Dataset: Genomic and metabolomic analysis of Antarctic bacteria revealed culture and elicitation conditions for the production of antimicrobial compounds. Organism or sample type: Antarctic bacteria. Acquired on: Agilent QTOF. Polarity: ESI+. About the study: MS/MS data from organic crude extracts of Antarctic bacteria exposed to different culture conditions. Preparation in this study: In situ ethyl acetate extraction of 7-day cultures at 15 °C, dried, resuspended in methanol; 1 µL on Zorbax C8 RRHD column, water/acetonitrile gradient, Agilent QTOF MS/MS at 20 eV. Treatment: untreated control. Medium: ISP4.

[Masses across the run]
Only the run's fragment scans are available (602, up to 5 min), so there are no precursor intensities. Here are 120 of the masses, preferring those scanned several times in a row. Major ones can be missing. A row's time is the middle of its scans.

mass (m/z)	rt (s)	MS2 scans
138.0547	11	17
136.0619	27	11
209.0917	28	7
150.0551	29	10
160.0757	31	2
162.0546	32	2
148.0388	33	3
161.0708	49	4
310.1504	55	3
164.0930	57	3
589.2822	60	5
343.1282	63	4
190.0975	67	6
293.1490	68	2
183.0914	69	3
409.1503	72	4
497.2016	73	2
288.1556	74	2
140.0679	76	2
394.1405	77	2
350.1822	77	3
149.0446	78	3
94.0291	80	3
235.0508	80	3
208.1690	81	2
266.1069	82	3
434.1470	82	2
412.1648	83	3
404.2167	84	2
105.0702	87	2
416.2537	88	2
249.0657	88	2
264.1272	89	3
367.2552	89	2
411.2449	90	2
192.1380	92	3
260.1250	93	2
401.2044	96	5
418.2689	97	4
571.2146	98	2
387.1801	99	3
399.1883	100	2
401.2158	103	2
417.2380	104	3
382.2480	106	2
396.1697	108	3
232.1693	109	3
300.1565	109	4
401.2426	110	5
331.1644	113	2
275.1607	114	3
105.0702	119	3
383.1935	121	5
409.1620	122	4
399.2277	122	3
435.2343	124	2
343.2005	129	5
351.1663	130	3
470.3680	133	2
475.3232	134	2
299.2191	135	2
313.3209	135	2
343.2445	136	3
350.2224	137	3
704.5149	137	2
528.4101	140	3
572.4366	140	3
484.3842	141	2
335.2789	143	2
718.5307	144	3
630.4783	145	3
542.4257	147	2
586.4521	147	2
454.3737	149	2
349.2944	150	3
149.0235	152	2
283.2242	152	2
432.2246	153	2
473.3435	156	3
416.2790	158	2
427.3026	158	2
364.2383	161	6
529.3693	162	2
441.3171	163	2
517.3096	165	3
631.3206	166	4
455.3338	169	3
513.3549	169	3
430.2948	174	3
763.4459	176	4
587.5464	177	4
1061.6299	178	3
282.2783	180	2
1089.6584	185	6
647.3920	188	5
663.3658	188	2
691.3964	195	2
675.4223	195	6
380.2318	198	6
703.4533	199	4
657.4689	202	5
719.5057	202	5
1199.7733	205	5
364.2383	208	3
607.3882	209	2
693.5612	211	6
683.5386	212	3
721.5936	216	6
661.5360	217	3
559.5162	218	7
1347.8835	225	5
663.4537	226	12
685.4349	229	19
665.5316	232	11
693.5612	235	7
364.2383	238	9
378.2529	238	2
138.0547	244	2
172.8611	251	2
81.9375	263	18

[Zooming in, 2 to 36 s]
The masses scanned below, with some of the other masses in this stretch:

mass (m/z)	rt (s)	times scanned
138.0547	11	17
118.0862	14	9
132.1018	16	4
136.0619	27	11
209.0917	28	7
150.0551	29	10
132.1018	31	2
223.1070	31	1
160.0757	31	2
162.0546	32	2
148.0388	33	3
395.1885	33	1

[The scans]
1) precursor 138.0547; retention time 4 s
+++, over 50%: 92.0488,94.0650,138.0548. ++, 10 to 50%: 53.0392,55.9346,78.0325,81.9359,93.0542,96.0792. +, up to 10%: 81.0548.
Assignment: Ion formula C7H8NO2+; adduct and structure open. (p = 1.00). Class: Pyridines and derivatives.
Assigned peaks: 53.0392: C4H5+ (C3H3NO2 lost); 78.0325: C5H4N+ (C2H4O2 lost); 92.0488: C6H6N+ (CH2O2 lost); 94.0650: C6H8N+ (CO2 lost); 138.0548: precursor

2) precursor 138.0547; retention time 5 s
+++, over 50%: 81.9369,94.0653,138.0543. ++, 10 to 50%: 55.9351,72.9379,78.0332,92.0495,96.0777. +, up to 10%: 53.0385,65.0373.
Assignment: Ion formula C7H8NO2+; adduct and structure open. (p = 1.00). Class: Pyridines and derivatives.
Assigned peaks: 53.0385: C4H5+ (C3H3NO2 lost); 65.0373: C5H5+ (C2H3NO2 lost); 78.0332: C5H4N+ (C2H4O2 lost); 92.0495: C6H6N+ (CH2O2 lost); 94.0653: C6H8N+ (CO2 lost); 138.0543: precursor

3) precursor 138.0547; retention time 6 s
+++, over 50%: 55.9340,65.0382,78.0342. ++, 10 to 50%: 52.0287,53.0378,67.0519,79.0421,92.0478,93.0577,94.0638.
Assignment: Ion formula C7H8NO2+; adduct and structure open. (p = 1.00). Class: Pyridines and derivatives.
Assigned peaks: 53.0378: C4H5+ (C3H3NO2 lost); 65.0382: C5H5+ (C2H3NO2 lost); 78.0342: C5H4N+ (C2H4O2 lost); 92.0478: C6H6N+ (CH2O2 lost); 94.0638: C6H8N+ (CO2 lost)

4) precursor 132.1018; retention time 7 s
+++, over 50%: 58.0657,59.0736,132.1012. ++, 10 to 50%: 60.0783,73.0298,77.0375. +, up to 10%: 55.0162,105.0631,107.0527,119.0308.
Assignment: [M+H]+ of C6H13NO2; probably Beta-alanine betaine, C[N+](C)(C)CCC(=O)[O-] or a near isomer. This scan alone may not settle the call. (p = 0.72).
Assigned peaks: 55.0162: C3H3O+; 58.0657: C3H8N+ dimethyliminium; 132.1012: precursor

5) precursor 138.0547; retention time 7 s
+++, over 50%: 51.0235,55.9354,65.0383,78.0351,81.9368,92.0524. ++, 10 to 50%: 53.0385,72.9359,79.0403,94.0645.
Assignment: Ion formula C7H8NO2+; adduct and structure open. (p = 1.00). Class: Pyridines and derivatives.
Assigned peaks: 51.0235: C4H3+ (C3H5NO2 lost); 53.0385: C4H5+ (C3H3NO2 lost); 65.0383: C5H5+ (C2H3NO2 lost); 78.0351: C5H4N+ (C2H4O2 lost); 94.0645: C6H8N+ (CO2 lost)

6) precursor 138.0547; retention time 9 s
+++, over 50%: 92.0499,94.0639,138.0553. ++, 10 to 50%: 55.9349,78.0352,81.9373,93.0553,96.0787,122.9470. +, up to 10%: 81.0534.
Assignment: Ion formula C7H8NO2+; adduct and structure open. (p = 1.00). Class: Pyridines and derivatives.
Assigned peaks: 78.0352: C5H4N+ (C2H4O2 lost); 92.0499: C6H6N+ (CH2O2 lost); 94.0639: C6H8N+ (CO2 lost); 138.0553: precursor

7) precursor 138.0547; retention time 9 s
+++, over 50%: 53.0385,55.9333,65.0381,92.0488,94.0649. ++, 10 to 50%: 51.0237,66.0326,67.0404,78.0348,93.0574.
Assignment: Ion formula C7H8NO2+; adduct and structure open. (p = 1.00). Class: Pyridines and derivatives.
Assigned peaks: 51.0237: C4H3+ (C3H5NO2 lost); 53.0385: C4H5+ (C3H3NO2 lost); 65.0381: C5H5+ (C2H3NO2 lost); 66.0326: C4H4N+ (C3H4O2 lost); 78.0348: C5H4N+ (C2H4O2 lost); 92.0488: C6H6N+ (CH2O2 lost); 94.0649: C6H8N+ (CO2 lost)

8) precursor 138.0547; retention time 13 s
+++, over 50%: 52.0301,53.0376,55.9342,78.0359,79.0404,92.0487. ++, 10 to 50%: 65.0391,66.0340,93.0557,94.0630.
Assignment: Ion formula C7H8NO2+; adduct and structure open. (p = 1.00). Class: Pyridines and derivatives.
Assigned peaks: 53.0376: C4H5+ (C3H3NO2 lost); 65.0391: C5H5+ (C2H3NO2 lost); 66.0340: C4H4N+ (C3H4O2 lost); 92.0487: C6H6N+ (CH2O2 lost)

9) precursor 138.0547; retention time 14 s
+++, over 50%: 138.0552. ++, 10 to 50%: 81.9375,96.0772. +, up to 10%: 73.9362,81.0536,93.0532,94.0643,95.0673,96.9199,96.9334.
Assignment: Ion formula C7H8NO2+; adduct and structure open. This scan alone may not settle the call.

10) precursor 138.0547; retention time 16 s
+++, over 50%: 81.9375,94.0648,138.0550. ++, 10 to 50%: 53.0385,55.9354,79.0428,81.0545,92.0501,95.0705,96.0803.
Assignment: Ion formula C7H8NO2+; adduct and structure open. (p = 1.00). Class: Pyridines and derivatives.
Assigned peaks: 53.0385: C4H5+ (C3H3NO2 lost); 92.0501: C6H6N+ (CH2O2 lost); 94.0648: C6H8N+ (CO2 lost); 138.0550: precursor

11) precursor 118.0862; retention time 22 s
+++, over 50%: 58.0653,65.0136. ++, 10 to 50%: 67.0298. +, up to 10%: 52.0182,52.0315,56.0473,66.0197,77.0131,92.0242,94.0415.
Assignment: Ion formula C5H12NO2+; adduct and structure open. Some main peaks are unassigned, so the spectrum may be mixed.

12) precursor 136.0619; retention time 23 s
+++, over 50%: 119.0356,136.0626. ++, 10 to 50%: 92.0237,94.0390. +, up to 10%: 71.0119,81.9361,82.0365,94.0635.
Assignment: [M+H]+ of Adenine (C5H5N5); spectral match. Nc1nc[nH]c2ncnc1-2. Class: Organoheterocyclic compounds > Imidazopyrimidines.
Assigned peaks: 92.0237: C4H2N3+ (CH4N2 lost); 94.0390: C4H4N3+ (CH2N2 lost); 119.0356: C5H3N4+ (NH3 lost); 136.0626: precursor

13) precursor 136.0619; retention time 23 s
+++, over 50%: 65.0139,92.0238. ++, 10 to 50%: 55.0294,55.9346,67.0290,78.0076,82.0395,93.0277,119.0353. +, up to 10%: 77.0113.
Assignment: C5H5N5, seen as [M+H]+. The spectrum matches Adenine, c1(N)nc[nH]c2ncnc1-2 (MSI level 2). (Imidazopyrimidines).
Assigned peaks: 55.0294: C2H3N2+ (C3H3N3 lost); 65.0139: C3HN2+ (C2H5N3 lost); 67.0290: C3H3N2+ (C2H3N3 lost); 82.0395: C3H4N3+ (C2H2N2 lost); 92.0238: C4H2N3+ (CH4N2 lost); 119.0353: C5H3N4+ (NH3 lost)

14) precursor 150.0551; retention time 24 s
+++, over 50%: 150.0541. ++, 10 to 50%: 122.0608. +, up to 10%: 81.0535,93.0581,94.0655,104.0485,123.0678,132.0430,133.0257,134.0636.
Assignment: Ion formula C8H8NO2+; adduct and structure open. (p = 1.00).
Assigned peaks: 94.0655: C6H8N+ (C2O2 lost); 104.0485: C7H6N+ (CH2O2 lost); 122.0608: C7H8NO+ (CO lost); 132.0430: C8H6NO+ (H2O lost); 150.0541: precursor
Chance of each structure for C8H9NO3 [M+H-H2O]+: 0.16 Pyridoxal, Cc1ncc(CO)c(C=O)c1O; 0.84 other

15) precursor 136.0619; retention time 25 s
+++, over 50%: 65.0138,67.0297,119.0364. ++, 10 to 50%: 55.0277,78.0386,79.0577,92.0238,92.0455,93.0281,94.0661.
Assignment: Ion formula C5H6N5+; adduct and structure open. (p = 1.00). Class: Imidazopyrimidines.
Assigned peaks: 55.0277: C2H3N2+ (C3H3N3 lost); 65.0138: C3HN2+ (C2H5N3 lost); 67.0297: C3H3N2+ (C2H3N3 lost); 92.0238: C4H2N3+ (CH4N2 lost); 119.0364: C5H3N4+ (NH3 lost)

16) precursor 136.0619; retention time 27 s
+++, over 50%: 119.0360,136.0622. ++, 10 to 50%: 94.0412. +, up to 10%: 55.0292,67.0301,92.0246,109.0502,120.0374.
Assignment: [M+H]+, C5H5N5, Nc1nc[nH]c2ncnc1-2, Adenine [level 2] No standard was run, so an isomer is possible. Belongs to Imidazopyrimidines.
Assigned peaks: 55.0292: C2H3N2+ (C3H3N3 lost); 67.0301: C3H3N2+ (C2H3N3 lost); 92.0246: C4H2N3+ (CH4N2 lost); 94.0412: C4H4N3+ (CH2N2 lost); 109.0502: C4H5N4+ (HCN lost); 119.0360: C5H3N4+ (NH3 lost); 136.0622: precursor

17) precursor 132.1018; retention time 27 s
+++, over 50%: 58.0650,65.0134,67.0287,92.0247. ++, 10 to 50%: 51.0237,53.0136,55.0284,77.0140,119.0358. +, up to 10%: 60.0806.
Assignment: Ion formula C6H14NO2+; adduct and structure open. Some main peaks are unassigned, so the spectrum may be mixed.

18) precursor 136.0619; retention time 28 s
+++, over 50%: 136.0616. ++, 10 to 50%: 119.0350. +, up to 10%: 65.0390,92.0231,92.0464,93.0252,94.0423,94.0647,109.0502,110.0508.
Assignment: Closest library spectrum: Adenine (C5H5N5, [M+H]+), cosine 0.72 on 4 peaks; too weak to name it. No confident formula. Neutral losses: NH3 to 119.0350, HCN to 109.0502. By mass alone: 65.0390 C5H5+.

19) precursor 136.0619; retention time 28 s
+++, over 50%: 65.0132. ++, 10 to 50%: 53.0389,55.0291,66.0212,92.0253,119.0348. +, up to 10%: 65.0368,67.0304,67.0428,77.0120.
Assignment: Putatively Adenine (C5H5N5, [M+H]+): Nc1nc[nH]c2ncnc1-2 No standard was run, so an isomer is possible. (Imidazopyrimidines).
Assigned peaks: 55.0291: C2H3N2+ (C3H3N3 lost); 65.0132: C3HN2+ (C2H5N3 lost); 67.0304: C3H3N2+ (C2H3N3 lost); 77.0120: C4HN2+ (CH5N3 lost); 92.0253: C4H2N3+ (CH4N2 lost); 119.0348: C5H3N4+ (NH3 lost)

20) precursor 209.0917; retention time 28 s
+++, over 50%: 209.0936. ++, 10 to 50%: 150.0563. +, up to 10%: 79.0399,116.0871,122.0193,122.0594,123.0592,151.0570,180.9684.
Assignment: Ion formula C10H13N2O3+; adduct and structure open. This scan alone may not settle the call.

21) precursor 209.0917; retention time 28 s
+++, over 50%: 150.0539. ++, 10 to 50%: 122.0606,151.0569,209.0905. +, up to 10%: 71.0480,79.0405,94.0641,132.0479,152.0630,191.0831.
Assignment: Ion formula C10H13N2O3+; adduct and structure open. This scan alone may not settle the call. (p = 0.96).
Assigned peaks: 71.0480: C4H7O+ (C6H6N2O2 lost); 94.0641: C6H8N+ (C4H5NO3 lost); 122.0606: C7H8NO+ (C3H5NO2 lost); 150.0539: C8H8NO2+ (C2H5NO lost); 209.0905: precursor

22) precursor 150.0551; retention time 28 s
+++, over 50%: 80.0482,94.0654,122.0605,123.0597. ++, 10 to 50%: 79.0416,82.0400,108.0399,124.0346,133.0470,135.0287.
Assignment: C8H8NO2+; most likely C8H7NO2 as [M+H]+. No structure assigned. (p = 0.88).
Assigned peaks: 80.0482: C5H6N+ (C3H2O2 lost); 94.0654: C6H8N+ (C2O2 lost); 122.0605: C7H8NO+ (CO lost)
Chance of each structure for C8H7NO2 [M+H]+: 0.28 2H-1,4-Benzoxazin-3(4H)-one, O=C1COc2ccccc2N1; 0.03 O=C1CCc2[nH]ccc2C1=O (in silico); 0.69 other

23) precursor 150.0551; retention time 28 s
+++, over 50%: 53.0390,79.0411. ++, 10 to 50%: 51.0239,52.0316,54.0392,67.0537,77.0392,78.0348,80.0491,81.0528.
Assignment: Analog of Homarine (C[n+]1ccccc1C(=O)[O-]); mass difference +12.0000, +C. (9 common, 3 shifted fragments) That gives C8H7NO2 ([M+H]+). The scaffold is a hypothesis.
Assigned peaks: 51.0239: C4H3+ (C4H5NO2 lost); 53.0390: C4H5+ (C4H3NO2 lost); 67.0537: C5H7+ (C3HNO2 lost); 77.0392: C6H5+ (C2H3NO2 lost); 78.0348: C5H4N+ (C3H4O2 lost); 80.0491: C5H6N+ (C3H2O2 lost)

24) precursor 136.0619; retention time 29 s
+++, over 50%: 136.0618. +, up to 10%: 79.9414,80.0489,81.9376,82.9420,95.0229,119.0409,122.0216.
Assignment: Ion formula C5H6N5+; adduct and structure open. This scan alone may not settle the call.

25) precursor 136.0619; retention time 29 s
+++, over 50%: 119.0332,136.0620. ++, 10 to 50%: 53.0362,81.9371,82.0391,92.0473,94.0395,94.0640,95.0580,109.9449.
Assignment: Ion formula C5H6N5+; adduct and structure open. (p = 0.98).
Assigned peaks: 82.0391: C3H4N3+ (C2H2N2 lost); 94.0395: C4H4N3+ (CH2N2 lost); 119.0332: C5H3N4+ (NH3 lost); 136.0620: precursor

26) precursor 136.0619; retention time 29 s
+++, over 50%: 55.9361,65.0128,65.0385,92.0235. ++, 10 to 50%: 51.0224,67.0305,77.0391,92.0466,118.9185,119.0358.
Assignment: Ion formula C5H6N5+; adduct and structure open.

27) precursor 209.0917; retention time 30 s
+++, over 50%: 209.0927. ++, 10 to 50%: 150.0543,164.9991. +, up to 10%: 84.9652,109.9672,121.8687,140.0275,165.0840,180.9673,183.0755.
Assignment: Ion formula C10H13N2O3+; adduct and structure open. This scan alone may not settle the call.

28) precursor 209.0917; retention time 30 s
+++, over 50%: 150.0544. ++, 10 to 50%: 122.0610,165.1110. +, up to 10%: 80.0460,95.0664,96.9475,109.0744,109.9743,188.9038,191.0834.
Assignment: Ion formula C10H13N2O3+; adduct and structure open. This scan alone may not settle the call. (p = 0.97).
Assigned peaks: 109.0744: C6H9N2+ (C4H4O3 lost); 122.0610: C7H8NO+ (C3H5NO2 lost); 150.0544: C8H8NO2+ (C2H5NO lost)

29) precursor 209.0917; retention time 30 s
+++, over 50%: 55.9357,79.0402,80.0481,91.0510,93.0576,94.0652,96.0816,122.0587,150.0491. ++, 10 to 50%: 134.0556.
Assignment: C10H13N2O3+; most likely C10H12N2O3 as [M+H]+. No structure assigned. (p = 0.73).
Assigned peaks: 79.0402: C2H7O3+ (C8H6N2 lost); 80.0481: C5H6N+ (C5H7NO3 lost); 91.0510: C2H7N2O2+ (C8H6O lost); 94.0652: C6H8N+ (C4H5NO3 lost); 96.0816: C6H10N+ (C4H3NO3 lost); 122.0587: C7H8NO+ (C3H5NO2 lost)

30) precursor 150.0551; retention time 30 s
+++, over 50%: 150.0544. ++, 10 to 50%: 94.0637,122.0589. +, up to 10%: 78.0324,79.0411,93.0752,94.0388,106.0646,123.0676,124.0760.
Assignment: Ion formula C8H8NO2+; adduct and structure open. (p = 1.00).
Assigned peaks: 78.0324: C5H4N+ (C3H4O2 lost); 94.0637: C6H8N+ (C2O2 lost); 106.0646: C7H8N+ (CO2 lost); 122.0589: C7H8NO+ (CO lost); 150.0544: precursor

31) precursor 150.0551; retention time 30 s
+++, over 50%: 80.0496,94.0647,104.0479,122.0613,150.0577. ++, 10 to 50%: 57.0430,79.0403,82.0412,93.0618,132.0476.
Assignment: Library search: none. No confident formula. Neutral losses: CO to 122.0613. By mass alone: 80.0496 C5H6N+.

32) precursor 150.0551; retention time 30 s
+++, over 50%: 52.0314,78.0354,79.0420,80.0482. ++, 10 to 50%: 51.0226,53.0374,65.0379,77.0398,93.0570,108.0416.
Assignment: Ion formula C8H8NO2+; adduct and structure open. (p = 0.99).
Assigned peaks: 51.0226: C4H3+ (C4H5NO2 lost); 53.0374: C4H5+ (C4H3NO2 lost); 65.0379: C5H5+ (C3H3NO2 lost); 77.0398: C6H5+ (C2H3NO2 lost); 80.0482: C5H6N+ (C3H2O2 lost)

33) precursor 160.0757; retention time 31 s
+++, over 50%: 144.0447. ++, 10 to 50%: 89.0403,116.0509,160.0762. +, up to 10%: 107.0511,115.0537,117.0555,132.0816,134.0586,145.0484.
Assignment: C10H10NO+; most likely C10H9NO as [M+H]+. No structure assigned. (p = 0.83).
Assigned peaks: 115.0537: C9H7+ (CH3NO lost); 132.0816: C9H10N+ (CO lost); 134.0586: C8H8NO+ (C2H2 lost); 144.0447: C9H6NO+ (CH4 lost); 160.0762: precursor

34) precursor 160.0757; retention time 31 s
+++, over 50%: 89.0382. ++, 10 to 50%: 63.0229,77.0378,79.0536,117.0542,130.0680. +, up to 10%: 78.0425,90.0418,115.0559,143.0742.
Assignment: Ion formula C10H10NO+; adduct and structure open. (p = 1.00). Class: Quinolines and derivatives.
Assigned peaks: 63.0229: C5H3+ (C5H7NO lost); 77.0378: C6H5+ (C4H5NO lost); 79.0536: C6H7+ (C4H3NO lost); 89.0382: C7H5+ (C3H5NO lost)

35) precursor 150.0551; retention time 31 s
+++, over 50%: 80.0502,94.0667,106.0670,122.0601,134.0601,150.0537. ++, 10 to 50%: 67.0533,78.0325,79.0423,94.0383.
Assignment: Ion formula C8H8NO2+; adduct and structure open.

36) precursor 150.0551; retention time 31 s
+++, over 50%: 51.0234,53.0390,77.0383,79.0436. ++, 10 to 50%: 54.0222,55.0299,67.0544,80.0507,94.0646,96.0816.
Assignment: Ion formula C8H8NO2+; adduct and structure open. This scan alone may not settle the call. (p = 0.97).
Assigned peaks: 51.0234: C4H3+ (C4H5NO2 lost); 53.0390: C4H5+ (C4H3NO2 lost); 67.0544: C5H7+ (C3HNO2 lost); 77.0383: C6H5+ (C2H3NO2 lost); 80.0507: C5H6N+ (C3H2O2 lost); 94.0646: C6H8N+ (C2O2 lost)

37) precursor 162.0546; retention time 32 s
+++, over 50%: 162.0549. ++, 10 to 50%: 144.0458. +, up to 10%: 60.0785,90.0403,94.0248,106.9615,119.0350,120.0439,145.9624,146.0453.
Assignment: Ion formula probably C9H8NO2+.

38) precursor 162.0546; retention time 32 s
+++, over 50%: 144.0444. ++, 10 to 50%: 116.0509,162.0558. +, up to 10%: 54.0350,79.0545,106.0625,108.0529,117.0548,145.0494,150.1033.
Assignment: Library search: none. Tentative formulas, best first: C9H8NO2+ 0.95. If right, neutral C9H7NO2, [M+H]+. If C9H8NO2+: fragment formulas: 144.0444 C9H6NO+, 79.0545 C6H7+. Neutral losses: H2O to 144.0444.

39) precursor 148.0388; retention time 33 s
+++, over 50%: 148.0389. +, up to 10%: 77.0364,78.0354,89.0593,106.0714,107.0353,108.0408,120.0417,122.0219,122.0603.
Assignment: C8H6NO2+; most likely C8H5NO2 as [M+H]+. No structure assigned.

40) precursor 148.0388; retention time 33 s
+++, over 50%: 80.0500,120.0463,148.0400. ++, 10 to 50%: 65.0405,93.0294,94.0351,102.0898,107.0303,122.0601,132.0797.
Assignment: Ion formula C8H6NO2+; adduct and structure open.

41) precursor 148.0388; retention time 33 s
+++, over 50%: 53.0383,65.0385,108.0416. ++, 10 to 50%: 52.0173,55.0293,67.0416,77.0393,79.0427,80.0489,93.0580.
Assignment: C8H6NO2+; most likely C8H5NO2 as [M+H]+. No structure assigned.

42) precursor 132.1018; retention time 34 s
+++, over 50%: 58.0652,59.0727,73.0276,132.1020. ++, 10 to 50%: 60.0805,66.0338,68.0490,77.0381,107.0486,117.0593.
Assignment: C6H14NO2+; most likely C6H13NO2 as [M+H]+. No structure assigned. (p = 0.87).
Assigned peaks: 58.0652: C3H8N+ (C3H6O2 lost); 60.0805: C3H10N+ (C3H4O2 lost); 66.0338: C4H4N+; 68.0490: C4H6N+; 73.0276: C3H5O2+ (C3H9N lost); 132.1020: precursor
Chance of each structure for C6H13NO2 [M+H]+: 0.54 Beta-alanine betaine, C[N+](C)(C)CCC(=O)[O-]; 0.46 other

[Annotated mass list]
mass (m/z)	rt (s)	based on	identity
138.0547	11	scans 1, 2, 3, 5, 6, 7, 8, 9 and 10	C7H8NO2+
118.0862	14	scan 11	probably C5H12NO2+ (the spectrum may be mixed)
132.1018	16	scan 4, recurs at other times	likely Beta-alanine betaine or an isomer, C6H13NO2 [M+H]+ (perhaps background, or a peak's tail)
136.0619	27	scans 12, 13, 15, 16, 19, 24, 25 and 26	putatively Adenine, C5H5N5 [M+H]+
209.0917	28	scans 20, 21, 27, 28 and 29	probably C10H12N2O3 [M+H]+
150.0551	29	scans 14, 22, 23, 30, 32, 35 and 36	probably C8H7NO2 [M+H]+
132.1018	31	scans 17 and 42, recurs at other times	probably C6H13NO2 [M+H]+ (perhaps background, or a peak's tail)
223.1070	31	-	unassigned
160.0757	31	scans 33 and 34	probably C10H9NO [M+H]+
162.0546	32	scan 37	tentatively C9H8NO2+
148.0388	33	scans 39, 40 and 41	probably C8H5NO2 [M+H]+
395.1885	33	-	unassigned